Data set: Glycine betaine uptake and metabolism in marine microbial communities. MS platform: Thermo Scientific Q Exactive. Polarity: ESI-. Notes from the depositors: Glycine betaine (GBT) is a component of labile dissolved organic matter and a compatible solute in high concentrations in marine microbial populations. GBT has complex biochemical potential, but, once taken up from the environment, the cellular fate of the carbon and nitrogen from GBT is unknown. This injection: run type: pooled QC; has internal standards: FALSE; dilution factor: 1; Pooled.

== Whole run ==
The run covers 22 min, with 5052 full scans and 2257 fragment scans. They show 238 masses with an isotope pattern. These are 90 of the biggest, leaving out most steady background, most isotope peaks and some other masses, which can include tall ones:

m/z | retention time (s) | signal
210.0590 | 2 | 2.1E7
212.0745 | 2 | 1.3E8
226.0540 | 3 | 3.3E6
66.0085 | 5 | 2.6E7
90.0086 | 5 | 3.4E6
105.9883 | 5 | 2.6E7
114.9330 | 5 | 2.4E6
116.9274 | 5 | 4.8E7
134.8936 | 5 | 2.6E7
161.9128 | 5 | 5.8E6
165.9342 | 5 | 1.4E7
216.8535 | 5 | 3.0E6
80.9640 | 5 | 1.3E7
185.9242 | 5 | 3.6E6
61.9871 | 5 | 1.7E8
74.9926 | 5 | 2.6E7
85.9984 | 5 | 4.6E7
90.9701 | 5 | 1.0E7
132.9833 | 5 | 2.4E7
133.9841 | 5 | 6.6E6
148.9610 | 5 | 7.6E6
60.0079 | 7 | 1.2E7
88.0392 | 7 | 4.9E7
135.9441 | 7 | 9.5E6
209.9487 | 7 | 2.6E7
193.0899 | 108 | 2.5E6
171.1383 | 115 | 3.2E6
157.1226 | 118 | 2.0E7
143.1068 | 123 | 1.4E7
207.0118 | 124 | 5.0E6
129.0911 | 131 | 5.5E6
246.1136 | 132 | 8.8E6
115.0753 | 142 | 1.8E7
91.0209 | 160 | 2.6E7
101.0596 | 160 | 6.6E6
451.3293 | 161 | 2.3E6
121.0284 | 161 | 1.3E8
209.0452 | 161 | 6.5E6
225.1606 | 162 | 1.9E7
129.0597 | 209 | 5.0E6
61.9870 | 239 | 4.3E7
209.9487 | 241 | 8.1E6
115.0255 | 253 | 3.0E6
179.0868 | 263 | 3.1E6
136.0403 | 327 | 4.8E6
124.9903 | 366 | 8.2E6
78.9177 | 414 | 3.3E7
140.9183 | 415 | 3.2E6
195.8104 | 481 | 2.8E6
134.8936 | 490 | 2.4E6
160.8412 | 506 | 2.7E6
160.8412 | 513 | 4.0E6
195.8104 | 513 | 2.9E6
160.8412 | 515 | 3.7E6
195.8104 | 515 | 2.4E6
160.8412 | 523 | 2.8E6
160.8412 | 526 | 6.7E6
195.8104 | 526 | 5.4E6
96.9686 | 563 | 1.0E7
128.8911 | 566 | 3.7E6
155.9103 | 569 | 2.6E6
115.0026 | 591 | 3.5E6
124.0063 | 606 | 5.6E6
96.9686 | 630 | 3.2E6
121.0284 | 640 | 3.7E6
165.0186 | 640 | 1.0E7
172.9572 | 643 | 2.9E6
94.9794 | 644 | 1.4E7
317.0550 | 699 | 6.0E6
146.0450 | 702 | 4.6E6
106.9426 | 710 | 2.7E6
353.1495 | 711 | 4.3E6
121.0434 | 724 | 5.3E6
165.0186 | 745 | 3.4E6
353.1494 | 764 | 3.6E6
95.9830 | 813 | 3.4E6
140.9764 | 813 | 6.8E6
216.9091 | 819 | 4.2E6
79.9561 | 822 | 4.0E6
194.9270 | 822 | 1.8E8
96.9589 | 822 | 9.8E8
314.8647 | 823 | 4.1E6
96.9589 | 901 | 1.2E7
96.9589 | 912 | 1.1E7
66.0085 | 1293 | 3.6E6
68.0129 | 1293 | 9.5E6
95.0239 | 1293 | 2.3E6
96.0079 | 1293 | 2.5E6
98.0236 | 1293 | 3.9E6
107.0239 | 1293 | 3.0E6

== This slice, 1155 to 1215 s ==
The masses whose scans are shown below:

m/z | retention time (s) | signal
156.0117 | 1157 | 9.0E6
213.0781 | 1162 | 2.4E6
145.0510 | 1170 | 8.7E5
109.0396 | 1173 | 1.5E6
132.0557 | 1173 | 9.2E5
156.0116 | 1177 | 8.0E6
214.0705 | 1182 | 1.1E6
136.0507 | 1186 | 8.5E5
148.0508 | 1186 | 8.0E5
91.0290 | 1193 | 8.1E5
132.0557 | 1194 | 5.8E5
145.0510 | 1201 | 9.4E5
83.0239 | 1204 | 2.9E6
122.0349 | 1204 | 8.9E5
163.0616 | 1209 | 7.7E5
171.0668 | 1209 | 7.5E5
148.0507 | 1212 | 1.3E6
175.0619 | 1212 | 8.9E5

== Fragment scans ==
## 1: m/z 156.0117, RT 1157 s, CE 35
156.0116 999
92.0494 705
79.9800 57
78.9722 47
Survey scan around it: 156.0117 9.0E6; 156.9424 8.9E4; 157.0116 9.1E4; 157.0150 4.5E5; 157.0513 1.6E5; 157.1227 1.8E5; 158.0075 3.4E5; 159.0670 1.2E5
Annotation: Formula C6H7NO2S ([M-H]-), rings plus double bonds: 4. No structure assigned.

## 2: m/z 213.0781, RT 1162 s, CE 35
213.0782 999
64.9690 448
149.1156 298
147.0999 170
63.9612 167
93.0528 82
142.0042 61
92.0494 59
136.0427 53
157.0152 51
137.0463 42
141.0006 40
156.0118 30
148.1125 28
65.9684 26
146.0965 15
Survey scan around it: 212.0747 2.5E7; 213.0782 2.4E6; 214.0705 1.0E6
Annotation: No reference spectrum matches. No formula scored well. Mass differences fit C4H8 to 157.0152.

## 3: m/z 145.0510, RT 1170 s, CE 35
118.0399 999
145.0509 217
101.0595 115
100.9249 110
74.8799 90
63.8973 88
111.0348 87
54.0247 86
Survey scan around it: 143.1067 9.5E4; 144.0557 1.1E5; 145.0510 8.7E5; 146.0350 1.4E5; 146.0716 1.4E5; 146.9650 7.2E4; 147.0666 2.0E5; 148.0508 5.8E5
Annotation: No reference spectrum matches. Ranked ion formulas (unconfirmed): C7H5N4-, score 0.64. Top candidate: [M-H]- of C7H6N4. Mass differences fit HCN to 118.0399.

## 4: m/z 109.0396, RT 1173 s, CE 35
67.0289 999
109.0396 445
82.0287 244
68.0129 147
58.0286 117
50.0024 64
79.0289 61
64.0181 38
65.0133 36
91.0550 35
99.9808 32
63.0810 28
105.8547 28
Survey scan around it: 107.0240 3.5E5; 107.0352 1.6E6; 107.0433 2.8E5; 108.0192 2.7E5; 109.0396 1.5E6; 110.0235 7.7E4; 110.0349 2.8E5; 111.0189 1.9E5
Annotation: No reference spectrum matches. No formula scored well. Mass differences fit HCN to 82.0287, C2H2O to 67.0289.

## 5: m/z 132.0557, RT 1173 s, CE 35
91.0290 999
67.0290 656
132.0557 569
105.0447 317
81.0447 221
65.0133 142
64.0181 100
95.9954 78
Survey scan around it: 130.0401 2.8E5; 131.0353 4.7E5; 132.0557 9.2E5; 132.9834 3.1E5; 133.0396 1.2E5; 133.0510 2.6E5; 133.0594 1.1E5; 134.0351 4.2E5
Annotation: C7H6N3- fits the precursor's mass; [M-H]- of C7H7N3. Structure not assigned.

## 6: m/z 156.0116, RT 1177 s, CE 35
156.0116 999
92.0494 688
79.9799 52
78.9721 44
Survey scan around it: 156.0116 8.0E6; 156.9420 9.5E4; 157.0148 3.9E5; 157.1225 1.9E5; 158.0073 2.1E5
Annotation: [M-H]-, C6H7NO2S, N=S(=O)(O)c1ccccc1, Benzenesulfonamide [level 2]

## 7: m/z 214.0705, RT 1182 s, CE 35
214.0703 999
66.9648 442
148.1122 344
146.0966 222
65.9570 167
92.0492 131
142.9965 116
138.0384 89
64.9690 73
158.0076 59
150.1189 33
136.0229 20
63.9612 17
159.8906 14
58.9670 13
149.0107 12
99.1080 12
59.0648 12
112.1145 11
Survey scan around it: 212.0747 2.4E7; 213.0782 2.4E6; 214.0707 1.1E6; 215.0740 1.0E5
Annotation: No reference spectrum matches. No formula scored well. Mass differences fit C4H8 to 158.0076.

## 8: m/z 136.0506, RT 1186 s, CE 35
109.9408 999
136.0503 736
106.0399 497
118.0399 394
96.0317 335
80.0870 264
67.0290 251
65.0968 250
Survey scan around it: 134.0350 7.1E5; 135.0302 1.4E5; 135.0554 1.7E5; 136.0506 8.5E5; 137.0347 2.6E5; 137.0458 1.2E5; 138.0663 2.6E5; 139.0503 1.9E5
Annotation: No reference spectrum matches. No formula scored well. Mass differences fit H2O to 118.0399, CH2O to 106.0399.

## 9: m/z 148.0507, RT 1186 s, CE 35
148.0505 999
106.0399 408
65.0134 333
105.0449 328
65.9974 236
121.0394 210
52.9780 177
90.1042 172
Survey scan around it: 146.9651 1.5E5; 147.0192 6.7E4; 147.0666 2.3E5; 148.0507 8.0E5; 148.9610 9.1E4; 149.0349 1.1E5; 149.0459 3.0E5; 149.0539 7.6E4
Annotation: Ion C7H6N3O-, likely [M-H]- of C7H7N3O; structure open.

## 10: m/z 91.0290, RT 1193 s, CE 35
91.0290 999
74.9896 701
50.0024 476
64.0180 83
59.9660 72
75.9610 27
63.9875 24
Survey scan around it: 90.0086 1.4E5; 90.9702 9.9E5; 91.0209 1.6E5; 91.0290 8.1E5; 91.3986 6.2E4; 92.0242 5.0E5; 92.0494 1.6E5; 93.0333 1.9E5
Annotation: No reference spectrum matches. No formula scored well. The spectrum may be mixed.

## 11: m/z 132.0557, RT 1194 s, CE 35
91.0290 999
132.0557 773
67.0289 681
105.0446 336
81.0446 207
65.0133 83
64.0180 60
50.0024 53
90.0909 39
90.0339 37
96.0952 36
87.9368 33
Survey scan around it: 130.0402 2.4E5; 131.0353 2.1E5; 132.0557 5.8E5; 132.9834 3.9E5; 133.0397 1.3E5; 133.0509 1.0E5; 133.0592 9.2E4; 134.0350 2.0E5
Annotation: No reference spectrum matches. Ranked ion formulas (unconfirmed): C7H6N3-, score 0.90. Top candidate: [M-H]- of C7H7N3. Mass differences fit HCN to 105.0446.

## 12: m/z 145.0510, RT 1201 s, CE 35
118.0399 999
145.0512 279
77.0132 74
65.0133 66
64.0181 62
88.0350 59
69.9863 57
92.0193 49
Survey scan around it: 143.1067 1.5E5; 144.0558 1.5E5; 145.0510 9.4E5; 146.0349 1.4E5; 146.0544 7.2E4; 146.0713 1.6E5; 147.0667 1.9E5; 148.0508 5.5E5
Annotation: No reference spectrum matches. Ranked ion formulas (unconfirmed): C7H5N4-, score 0.84. Top candidate: [M-H]- of C7H6N4. Mass differences fit HCN to 118.0399.

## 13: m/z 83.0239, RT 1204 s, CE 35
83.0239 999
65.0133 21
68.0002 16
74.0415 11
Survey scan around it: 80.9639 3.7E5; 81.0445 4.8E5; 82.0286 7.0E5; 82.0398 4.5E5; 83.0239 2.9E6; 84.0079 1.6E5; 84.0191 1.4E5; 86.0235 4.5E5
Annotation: Ion C3H3N2O-, likely [M-H]- of C3H4N2O; structure open.
Ranked candidates for C3H4N2O [M-H]-: 1,3-Dihydroimidazol-2-one, O=c1[nH]cc[nH]1: 0.16; not listed: 0.84

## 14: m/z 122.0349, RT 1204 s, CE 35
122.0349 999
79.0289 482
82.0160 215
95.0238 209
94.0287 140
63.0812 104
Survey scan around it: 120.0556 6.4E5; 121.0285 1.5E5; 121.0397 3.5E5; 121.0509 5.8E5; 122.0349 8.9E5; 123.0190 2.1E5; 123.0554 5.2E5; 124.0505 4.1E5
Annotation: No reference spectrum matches. No formula scored well. Mass differences fit HCN to 95.0238, HNCO to 79.0289.

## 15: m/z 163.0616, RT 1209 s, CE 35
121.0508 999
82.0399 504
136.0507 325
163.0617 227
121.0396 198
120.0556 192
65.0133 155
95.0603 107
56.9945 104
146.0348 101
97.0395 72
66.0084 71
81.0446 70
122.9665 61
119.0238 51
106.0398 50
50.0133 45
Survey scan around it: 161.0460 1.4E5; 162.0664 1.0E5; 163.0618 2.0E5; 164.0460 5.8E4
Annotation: Tentative composition C7H7N4O-. This spectrum alone may not be enough to confirm it.
Ranked candidates for C7H8N4O [M-H]-: 2,5-dimethyl-1H-[1,2,4]triazolo[1,5-a]pyrimidin-7-one, Cc1cc(=O)n2[nH]c(C)nc2n1: 0.07; N-(4-cyano-1-methylpyrazol-5-yl)acetamide, CC(=O)Nc1c(C#N)cnn1C: 0.03; not listed: 0.90

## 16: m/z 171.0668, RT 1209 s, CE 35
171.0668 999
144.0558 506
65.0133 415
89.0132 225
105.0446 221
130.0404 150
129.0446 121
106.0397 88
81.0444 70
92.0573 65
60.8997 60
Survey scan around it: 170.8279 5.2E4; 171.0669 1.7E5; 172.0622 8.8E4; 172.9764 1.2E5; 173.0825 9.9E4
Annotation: Tentative composition C9H7N4-. This spectrum alone may not be enough to confirm it.
Ranked candidates for C9H8N4 [M-H]-: 2-(2-phenylhydrazinyl)propanedinitrile, N#CC(C#N)NNc1ccccc1: 0.14; CC(CC(C#N)C#N)C(C#N)C#N (in silico): 0.05; 2-ethylpropane-1,1,3,3-tetracarbonitrile, CCC(C(C#N)C#N)C(C#N)C#N: 0.04; not listed: 0.77

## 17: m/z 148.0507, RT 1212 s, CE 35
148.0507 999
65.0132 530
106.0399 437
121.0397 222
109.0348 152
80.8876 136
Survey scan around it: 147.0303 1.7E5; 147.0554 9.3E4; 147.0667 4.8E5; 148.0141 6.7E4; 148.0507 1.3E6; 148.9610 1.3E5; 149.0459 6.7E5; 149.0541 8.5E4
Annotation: Ion C7H6N3O-, likely [M-H]- of C7H7N3O; structure open.

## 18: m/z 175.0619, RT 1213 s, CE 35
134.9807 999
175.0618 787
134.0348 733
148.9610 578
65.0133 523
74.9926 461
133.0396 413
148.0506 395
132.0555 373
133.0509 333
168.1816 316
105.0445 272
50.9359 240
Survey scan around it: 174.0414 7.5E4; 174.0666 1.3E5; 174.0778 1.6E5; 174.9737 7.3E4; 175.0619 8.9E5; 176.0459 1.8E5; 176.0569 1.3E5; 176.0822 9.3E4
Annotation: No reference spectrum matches. No formula scored well. Mass differences fit HCN to 148.0506, C2H2O to 133.0509, HNCO to 132.0555.

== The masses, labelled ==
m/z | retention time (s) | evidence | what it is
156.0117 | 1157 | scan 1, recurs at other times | probably C6H7NO2S [M-H]- (perhaps background, or a peak's tail)
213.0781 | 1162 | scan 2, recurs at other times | unknown (perhaps background, or a peak's tail)
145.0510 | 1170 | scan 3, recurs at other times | unknown (perhaps background, or a peak's tail)
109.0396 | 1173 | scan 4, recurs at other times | unknown (perhaps background, or a peak's tail)
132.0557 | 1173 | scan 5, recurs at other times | probably C7H7N3 [M-H]- (perhaps background, or a peak's tail)
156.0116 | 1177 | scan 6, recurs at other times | putatively Benzenesulfonamide, C6H7NO2S [M-H]- (perhaps background, or a peak's tail)
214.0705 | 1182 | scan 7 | unknown
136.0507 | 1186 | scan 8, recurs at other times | unknown (perhaps background, or a peak's tail)
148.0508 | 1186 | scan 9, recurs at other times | probably C7H7N3O [M-H]- (perhaps background, or a peak's tail)
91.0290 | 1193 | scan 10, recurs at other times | unknown (perhaps background, or a peak's tail)
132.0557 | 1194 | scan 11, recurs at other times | unknown (perhaps background, or a peak's tail)
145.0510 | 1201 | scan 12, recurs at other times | unknown (perhaps background, or a peak's tail)
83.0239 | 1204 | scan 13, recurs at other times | probably C3H4N2O [M-H]- (perhaps background, or a peak's tail)
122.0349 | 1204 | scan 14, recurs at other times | unknown (perhaps background, or a peak's tail)
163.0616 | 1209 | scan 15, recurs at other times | tentatively C7H7N4O- (perhaps background, or a peak's tail)
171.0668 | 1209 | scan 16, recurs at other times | tentatively C9H7N4- (perhaps background, or a peak's tail)
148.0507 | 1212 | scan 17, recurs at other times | probably C7H7N3O [M-H]- (perhaps background, or a peak's tail)
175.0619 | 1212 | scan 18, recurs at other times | unknown (perhaps background, or a peak's tail)